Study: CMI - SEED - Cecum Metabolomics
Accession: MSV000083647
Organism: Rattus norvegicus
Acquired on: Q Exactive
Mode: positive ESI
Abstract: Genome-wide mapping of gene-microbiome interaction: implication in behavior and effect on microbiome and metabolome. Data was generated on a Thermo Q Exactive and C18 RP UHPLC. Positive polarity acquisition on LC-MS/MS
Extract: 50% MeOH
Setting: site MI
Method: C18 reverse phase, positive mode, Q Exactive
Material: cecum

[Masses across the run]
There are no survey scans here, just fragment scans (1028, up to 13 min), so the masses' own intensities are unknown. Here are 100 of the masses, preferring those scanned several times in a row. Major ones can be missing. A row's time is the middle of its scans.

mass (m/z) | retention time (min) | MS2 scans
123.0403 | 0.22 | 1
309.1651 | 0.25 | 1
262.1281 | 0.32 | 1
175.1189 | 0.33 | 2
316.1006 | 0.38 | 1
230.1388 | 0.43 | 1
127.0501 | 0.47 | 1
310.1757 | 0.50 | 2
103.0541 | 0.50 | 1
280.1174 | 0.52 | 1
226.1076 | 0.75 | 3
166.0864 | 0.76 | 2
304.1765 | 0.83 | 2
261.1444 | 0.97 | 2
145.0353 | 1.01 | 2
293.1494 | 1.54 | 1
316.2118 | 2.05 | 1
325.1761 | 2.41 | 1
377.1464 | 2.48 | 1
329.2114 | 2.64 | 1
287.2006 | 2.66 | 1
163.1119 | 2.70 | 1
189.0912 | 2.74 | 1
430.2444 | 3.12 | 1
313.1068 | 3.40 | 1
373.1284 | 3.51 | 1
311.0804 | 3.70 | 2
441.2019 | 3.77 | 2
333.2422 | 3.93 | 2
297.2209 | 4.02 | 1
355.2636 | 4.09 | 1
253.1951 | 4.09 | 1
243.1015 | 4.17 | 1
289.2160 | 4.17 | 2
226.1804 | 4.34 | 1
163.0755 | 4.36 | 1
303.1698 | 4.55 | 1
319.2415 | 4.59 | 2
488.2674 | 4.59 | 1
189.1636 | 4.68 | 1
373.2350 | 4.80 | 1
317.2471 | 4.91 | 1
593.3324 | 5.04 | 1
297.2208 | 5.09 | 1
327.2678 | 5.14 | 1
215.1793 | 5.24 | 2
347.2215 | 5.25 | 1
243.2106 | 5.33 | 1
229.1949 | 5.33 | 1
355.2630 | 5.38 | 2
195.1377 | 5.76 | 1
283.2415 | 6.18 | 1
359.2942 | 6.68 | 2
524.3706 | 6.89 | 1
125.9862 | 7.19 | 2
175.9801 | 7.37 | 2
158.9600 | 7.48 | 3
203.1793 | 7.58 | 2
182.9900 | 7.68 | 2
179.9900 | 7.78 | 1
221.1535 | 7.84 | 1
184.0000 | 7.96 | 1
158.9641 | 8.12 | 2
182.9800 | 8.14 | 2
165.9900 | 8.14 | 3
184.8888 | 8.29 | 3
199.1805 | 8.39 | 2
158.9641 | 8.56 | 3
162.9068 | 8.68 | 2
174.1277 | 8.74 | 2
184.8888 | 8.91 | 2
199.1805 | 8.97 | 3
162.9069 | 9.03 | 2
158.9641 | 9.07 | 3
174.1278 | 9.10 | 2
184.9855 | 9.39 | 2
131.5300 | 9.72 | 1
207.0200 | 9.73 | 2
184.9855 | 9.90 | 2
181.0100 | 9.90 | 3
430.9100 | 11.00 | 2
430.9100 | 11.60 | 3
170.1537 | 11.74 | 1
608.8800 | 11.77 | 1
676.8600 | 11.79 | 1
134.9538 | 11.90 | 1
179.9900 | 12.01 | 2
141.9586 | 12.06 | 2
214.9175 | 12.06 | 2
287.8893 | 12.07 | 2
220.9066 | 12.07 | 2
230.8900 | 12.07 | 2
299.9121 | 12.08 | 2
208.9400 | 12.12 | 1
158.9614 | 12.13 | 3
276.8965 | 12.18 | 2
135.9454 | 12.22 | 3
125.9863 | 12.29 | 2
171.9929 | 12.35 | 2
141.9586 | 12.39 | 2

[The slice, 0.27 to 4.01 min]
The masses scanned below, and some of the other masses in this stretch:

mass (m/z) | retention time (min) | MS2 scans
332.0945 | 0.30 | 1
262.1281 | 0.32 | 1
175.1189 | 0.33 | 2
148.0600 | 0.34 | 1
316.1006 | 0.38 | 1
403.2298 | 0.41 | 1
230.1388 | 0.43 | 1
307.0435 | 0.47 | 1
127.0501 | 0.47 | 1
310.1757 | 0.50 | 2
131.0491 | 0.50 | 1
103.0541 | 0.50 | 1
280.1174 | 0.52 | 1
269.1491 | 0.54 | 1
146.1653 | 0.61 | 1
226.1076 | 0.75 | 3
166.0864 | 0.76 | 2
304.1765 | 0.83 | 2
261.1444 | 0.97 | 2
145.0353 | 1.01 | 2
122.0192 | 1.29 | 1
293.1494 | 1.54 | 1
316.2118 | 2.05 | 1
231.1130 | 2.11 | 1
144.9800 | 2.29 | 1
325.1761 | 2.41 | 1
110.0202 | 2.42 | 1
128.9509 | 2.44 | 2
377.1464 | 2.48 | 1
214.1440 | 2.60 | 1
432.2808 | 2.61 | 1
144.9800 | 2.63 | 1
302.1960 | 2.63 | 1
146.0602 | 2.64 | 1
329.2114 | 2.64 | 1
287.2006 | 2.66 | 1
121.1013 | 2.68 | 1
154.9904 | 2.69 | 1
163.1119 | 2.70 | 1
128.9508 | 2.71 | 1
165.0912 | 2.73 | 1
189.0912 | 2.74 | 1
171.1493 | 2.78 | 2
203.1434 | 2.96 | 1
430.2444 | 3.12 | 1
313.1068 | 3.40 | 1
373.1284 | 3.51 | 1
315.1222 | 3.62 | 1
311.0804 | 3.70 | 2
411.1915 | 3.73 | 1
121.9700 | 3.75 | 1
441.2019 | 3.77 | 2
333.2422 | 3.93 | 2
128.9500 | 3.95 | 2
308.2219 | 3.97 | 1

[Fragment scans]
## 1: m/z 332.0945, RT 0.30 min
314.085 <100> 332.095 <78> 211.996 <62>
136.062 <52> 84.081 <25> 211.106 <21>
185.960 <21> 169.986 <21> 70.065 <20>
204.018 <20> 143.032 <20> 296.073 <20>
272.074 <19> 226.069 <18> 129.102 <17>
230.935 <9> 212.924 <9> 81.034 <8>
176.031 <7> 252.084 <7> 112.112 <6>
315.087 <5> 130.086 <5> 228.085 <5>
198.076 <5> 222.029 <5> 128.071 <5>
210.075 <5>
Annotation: Likely formula C11H19NO9 ([M+Na]+, ion C11H19NNaO9+). Class: Organooxygen compounds.
Possible structures for C11H19NO9 [M+Na]+ (probability): 0.16 N-acetylneuraminate, CC(=O)NC1C(O)CC(O)(C(=O)O)OC1C(O)C(O)CO; 0.15 Aceneuramic acid, CC(=O)NC(C(O)CC(=O)C(=O)O)C(O)C(O)C(O)CO; 0.06 CC(=O)NC1CC(O)(C(=O)O)OC(C(O)C(O)CO)C1O; 0.06 CC(=O)NC1C(O)CC(O)(C(=O)O)OC(C(O)CO)C1O; 0.57 something else
Peak formulas, by exact mass: 332.095 C11H19NNaO9+ precursor; 314.085 C11H17NNaO8+ (H2O lost); 272.074 C9H15NNaO7+ (C2H4O2 lost); 252.084 C10H15NNaO5+ (CH4O4 lost); 228.085 C8H15NNaO5+ (C3H4O4 lost); 226.069 C8H13NNaO5+ (C3H6O4 lost); 210.075 C10H12NO4+; 198.076 C9H12NO4+; 143.032 C4H8NaO4+ (C7H11NO5 lost); 130.086 C6H12NO2+; 128.071 C6H10NO2+; 112.112 C7H14N+; 84.081 C5H10N+; 81.034 C5H5O+; 70.065 C4H8N+

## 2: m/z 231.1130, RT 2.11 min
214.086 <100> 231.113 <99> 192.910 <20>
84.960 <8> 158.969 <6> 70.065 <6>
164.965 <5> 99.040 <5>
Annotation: Composition C13H15N2O2+; not identified further. This scan alone may not settle the call.
Peak formulas, by exact mass: 231.113 C13H15N2O2+ precursor; 214.086 C13H12NO2+ (NH3 lost); 70.065 C4H8N+ (C9H7NO2 lost)

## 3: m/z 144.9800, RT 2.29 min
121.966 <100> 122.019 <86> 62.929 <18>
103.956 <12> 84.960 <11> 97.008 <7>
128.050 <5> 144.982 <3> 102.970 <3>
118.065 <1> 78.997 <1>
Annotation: Likely inorganic or metal-containing ion.

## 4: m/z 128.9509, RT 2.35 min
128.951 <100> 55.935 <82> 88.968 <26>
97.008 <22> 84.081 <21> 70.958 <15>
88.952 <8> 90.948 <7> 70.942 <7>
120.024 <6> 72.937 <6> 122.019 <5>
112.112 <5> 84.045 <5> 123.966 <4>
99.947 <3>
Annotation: Likely inorganic or metal-containing ion.

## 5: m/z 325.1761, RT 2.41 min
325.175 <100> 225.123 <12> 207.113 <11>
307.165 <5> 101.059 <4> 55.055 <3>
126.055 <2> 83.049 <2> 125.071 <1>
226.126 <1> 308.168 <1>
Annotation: Tentative composition C16H25N2O5+. This scan alone may not settle the call.
Peak formulas, by exact mass: 325.175 C16H25N2O5+ precursor; 307.165 C16H23N2O4+ (H2O lost); 225.123 C11H17N2O3+ (C5H8O2 lost); 207.113 C11H15N2O2+ (C5H10O3 lost); 126.055 C6H8NO2+ (C10H17NO3 lost); 125.071 C6H9N2O+; 101.059 C5H9O2+; 83.049 C5H7O+; 55.055 C4H7+

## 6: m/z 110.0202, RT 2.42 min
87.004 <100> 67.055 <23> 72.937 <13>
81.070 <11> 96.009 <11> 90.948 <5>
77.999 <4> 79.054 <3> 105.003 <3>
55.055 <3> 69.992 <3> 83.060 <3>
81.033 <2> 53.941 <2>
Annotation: No confident formula. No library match.

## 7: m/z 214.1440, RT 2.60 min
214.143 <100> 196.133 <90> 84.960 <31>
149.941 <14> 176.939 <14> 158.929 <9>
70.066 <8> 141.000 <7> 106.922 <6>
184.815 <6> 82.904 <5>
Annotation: Composition C11H20NO3+; not identified further. This scan alone may not settle the call.
Peak formulas, by exact mass: 214.143 C11H20NO3+ precursor; 196.133 C11H18NO2+ (H2O lost); 70.066 C4H8N+ (C7H12O3 lost)

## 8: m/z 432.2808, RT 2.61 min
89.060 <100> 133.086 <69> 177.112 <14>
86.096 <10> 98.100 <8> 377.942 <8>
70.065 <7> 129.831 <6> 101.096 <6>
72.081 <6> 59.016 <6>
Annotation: Likely Nonaethylene glycol, OCCOCCOCCOCCOCCOCCOCCOCCOCCO (C18H38O10, [M+NH4]+). Class: Organooxygen compounds.
Possible structures for C18H38O10 [M+NH4]+ (probability): 0.84 Nonaethylene glycol, OCCOCCOCCOCCOCCOCCOCCOCCOCCO; 0.16 something else
Peak formulas, by exact mass: 177.112 C8H17O4+ from *CCOCCOCCOCCO; 133.086 C6H13O3+ from *CCOCCOCCO; 101.096 C6H13O+; 89.060 C4H9O2+ from *CCOCCO

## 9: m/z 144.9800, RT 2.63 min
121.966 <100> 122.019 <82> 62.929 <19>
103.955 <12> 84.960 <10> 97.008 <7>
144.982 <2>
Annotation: Likely inorganic or metal-containing ion.

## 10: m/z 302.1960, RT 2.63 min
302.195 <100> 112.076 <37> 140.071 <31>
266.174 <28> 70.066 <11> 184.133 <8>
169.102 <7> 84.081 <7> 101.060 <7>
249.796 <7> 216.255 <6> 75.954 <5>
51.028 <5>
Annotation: Tentative composition C15H28NO5+.
Peak formulas, by exact mass: 302.195 C15H28NO5+ precursor; 266.174 C15H24NO3+ (2 H2O lost); 184.133 C10H18NO2+ (C5H10O3 lost); 169.102 C13H13+; 140.071 C7H10NO2+ (C8H18O3 lost); 112.076 C6H10NO+ (C9H18O4 lost); 101.060 C5H9O2+; 84.081 C5H10N+; 70.066 C4H8N+

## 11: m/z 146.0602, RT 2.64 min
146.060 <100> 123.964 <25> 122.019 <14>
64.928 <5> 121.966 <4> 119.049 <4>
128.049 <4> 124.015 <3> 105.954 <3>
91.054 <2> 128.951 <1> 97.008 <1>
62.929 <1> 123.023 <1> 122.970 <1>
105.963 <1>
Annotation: Composition C9H8NO+; not identified further.

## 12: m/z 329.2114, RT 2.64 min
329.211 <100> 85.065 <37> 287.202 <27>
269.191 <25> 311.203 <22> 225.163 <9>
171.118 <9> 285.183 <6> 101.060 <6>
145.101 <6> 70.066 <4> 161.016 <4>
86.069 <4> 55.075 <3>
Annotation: Mass differences fit C2H2O to 287.202, C2H4O2 to 269.191. Fragments with one fitting formula: 145.101 C11H13+, 101.060 C5H9O2+, 85.065 C5H9O+, 70.066 C4H8N+. No confident formula. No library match.

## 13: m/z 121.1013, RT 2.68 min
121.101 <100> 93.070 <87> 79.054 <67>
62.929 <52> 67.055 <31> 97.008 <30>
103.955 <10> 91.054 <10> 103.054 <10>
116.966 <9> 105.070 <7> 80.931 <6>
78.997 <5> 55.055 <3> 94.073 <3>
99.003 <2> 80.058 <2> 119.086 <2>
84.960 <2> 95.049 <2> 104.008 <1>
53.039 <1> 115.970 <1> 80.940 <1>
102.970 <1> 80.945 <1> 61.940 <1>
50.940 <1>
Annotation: Likely formula C9H14O ([M+H-H2O]+, ion C9H13+). This scan alone may not settle the call.
Possible structures for C9H14O [M+H-H2O]+ (probability): 0.05 cyclonona-2,6-dien-1-ol, OC1C=CCCC=CCC1; 0.03 nona-3,5,7-trien-2-ol, CC=CC=CC=CC(C)O; 0.92 something else
Peak formulas, by exact mass: 121.101 C9H13+ precursor; 105.070 C8H9+ (CH4 lost); 93.070 C7H9+ (C2H4 lost); 91.054 C7H7+ (C2H6 lost); 79.054 C6H7+ (C3H6 lost); 67.055 C5H7+ (C4H6 lost)

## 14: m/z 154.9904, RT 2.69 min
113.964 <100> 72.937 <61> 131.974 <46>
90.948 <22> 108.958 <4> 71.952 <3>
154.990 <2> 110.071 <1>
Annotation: Likely inorganic or metal-containing ion.

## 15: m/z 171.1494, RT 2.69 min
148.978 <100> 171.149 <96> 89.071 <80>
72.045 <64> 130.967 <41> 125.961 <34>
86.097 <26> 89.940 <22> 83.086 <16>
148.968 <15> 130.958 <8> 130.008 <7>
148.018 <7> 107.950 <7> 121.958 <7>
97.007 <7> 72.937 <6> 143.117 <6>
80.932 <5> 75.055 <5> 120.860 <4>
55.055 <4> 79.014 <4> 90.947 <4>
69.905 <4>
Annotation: Tentative composition C9H19N2O+.

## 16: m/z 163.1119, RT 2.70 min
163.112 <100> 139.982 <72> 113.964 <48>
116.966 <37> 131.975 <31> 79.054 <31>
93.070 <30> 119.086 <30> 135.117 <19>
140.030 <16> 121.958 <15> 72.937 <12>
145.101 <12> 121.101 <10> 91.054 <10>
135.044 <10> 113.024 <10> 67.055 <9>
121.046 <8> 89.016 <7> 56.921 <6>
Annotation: Tentative composition C11H15O+.

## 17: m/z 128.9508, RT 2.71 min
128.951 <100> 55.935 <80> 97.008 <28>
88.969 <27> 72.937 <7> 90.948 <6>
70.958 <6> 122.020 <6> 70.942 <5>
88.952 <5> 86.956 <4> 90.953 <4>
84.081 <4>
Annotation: Likely inorganic or metal-containing ion.

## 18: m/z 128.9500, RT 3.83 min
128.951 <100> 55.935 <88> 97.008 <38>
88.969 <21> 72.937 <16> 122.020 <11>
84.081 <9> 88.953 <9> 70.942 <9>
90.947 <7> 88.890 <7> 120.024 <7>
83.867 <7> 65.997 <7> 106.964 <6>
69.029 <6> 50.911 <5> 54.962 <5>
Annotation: Likely inorganic or metal-containing ion.

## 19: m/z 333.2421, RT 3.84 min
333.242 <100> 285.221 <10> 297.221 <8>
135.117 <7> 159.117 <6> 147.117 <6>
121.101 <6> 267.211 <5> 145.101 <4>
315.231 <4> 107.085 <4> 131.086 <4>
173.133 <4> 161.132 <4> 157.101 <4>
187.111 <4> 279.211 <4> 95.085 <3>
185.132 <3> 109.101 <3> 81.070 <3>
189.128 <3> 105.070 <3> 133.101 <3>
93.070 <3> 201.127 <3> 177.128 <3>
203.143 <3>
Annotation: [M+H]+ of C21H32O3; a weak lead is Alfaxalone, CC(=O)C1CCC2C3CCC4CC(O)CCC4(C)C3C(=O)CC12C or something close to it. Class: Steroids and steroid derivatives.
Possible structures for C21H32O3 [M+H]+ (probability): 0.47 Alfaxalone, CC(=O)C1CCC2C3CCC4CC(O)CCC4(C)C3C(=O)CC12C; 0.06 CC(=O)C1CCC2C3CCC4CC(O)CCC4(C)C3C3OC3C12C; 0.47 something else
Peak formulas, by exact mass: 333.242 C21H33O3+ precursor; 315.231 C21H31O2+ (H2O lost); 297.221 C21H29O+ (2 H2O lost); 285.221 C20H29O+ (CH4O2 lost); 279.211 C21H27+ (3 H2O lost); 267.211 C20H27+; 203.143 C14H19O+ (C7H14O2 lost); 201.127 C14H17O+ (C7H16O2 lost); 189.128 C13H17O+ (C8H16O2 lost); 187.111 C13H15O+ (C8H18O2 lost); 185.132 C14H17+ (C7H16O3 lost); 177.128 C12H17O+ (C9H16O2 lost); 173.133 C13H17+ (C8H16O3 lost); 161.132 C12H17+ (C9H16O3 lost); 159.117 C12H15+ (C9H18O3 lost); 157.101 C12H13+ (C9H20O3 lost); 147.117 C11H15+ (C10H18O3 lost); 145.101 C11H13+ (C10H20O3 lost); 135.117 C10H15+ (C11H18O3 lost); 133.101 C10H13+; 131.086 C10H11+; 121.101 C9H13+; 109.101 C8H13+; 107.085 C8H11+; 105.070 C8H9+; 95.085 C7H11+; 93.070 C7H9+; 81.070 C6H9+

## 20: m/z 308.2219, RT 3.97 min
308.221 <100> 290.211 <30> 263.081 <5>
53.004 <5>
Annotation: Likely formula C18H29NO3 ([M+H]+, ion C18H30NO3+).
Possible structures for C18H29NO3 [M+H]+ (probability): 0.23 O=C(O)CC1(CN2CC3(CCCCC3)CC2=O)CCCCC1; 0.03 COc1ccc(C(C)(O)C2CCCN2CCOC(C)C)cc1; 0.74 something else
Peak formulas, by exact mass: 308.221 C18H30NO3+ precursor; 290.211 C18H28NO2+ (H2O lost)

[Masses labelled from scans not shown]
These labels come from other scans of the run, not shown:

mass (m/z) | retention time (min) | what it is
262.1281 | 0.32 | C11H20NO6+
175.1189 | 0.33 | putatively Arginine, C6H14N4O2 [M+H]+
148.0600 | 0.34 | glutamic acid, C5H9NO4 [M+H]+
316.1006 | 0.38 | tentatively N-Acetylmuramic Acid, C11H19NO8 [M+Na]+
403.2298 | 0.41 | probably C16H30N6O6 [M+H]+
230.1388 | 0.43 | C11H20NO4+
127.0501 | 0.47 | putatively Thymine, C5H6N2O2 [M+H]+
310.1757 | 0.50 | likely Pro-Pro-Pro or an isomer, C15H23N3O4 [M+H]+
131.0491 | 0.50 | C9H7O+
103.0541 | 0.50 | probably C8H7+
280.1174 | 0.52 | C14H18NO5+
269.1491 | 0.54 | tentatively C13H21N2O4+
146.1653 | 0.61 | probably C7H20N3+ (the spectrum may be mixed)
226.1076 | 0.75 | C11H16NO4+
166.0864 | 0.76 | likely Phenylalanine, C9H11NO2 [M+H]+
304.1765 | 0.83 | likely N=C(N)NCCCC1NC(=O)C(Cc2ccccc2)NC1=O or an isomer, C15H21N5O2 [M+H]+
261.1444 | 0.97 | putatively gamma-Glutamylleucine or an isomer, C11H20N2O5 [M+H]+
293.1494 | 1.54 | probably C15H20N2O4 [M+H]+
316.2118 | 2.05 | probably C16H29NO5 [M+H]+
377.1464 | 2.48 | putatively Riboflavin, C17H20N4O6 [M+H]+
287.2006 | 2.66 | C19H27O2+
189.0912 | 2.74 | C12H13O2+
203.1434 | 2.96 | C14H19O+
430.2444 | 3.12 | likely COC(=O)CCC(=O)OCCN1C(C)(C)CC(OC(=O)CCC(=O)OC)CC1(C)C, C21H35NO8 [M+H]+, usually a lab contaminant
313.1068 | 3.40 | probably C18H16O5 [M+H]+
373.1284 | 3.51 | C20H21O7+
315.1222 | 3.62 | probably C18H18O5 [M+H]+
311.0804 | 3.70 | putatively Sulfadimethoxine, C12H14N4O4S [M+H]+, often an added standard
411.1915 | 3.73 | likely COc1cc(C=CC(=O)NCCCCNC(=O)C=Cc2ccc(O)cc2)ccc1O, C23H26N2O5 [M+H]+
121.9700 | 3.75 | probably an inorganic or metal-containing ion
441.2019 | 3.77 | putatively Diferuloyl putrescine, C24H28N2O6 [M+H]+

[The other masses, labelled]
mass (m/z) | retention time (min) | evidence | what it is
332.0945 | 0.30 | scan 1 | probably C11H19NO9 [M+Na]+
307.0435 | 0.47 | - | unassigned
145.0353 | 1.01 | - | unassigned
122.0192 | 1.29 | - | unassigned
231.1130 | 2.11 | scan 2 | probably C13H15N2O2+
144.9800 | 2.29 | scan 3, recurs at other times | probably an inorganic or metal-containing ion (perhaps background, or a peak's tail)
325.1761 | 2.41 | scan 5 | tentatively C16H25N2O5+
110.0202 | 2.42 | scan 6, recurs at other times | unassigned (perhaps background, or a peak's tail)
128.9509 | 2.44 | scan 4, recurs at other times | probably an inorganic or metal-containing ion (perhaps background, or a peak's tail)
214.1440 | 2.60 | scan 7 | probably C11H20NO3+
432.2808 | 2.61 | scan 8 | likely Nonaethylene glycol, C18H38O10 [M+NH4]+, usually a lab contaminant
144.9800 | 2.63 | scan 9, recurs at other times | probably an inorganic or metal-containing ion (perhaps background, or a peak's tail)
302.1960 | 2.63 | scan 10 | tentatively C15H28NO5+
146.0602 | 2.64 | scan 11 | probably C9H8NO+
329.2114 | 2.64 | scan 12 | unassigned
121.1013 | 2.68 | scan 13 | probably C9H14O [M+H-H2O]+
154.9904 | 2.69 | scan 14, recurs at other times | probably an inorganic or metal-containing ion (perhaps background, or a peak's tail)
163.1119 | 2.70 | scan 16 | tentatively C11H15O+
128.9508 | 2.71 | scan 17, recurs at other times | probably an inorganic or metal-containing ion (perhaps background, or a peak's tail)
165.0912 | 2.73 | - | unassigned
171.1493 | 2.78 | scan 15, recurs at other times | tentatively C9H19N2O+ (perhaps background, or a peak's tail)
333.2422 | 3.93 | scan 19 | tentatively Alfaxalone or an isomer, C21H32O3 [M+H]+
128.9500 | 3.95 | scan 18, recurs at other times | probably an inorganic or metal-containing ion (perhaps background, or a peak's tail)
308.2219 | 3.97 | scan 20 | probably C18H29NO3 [M+H]+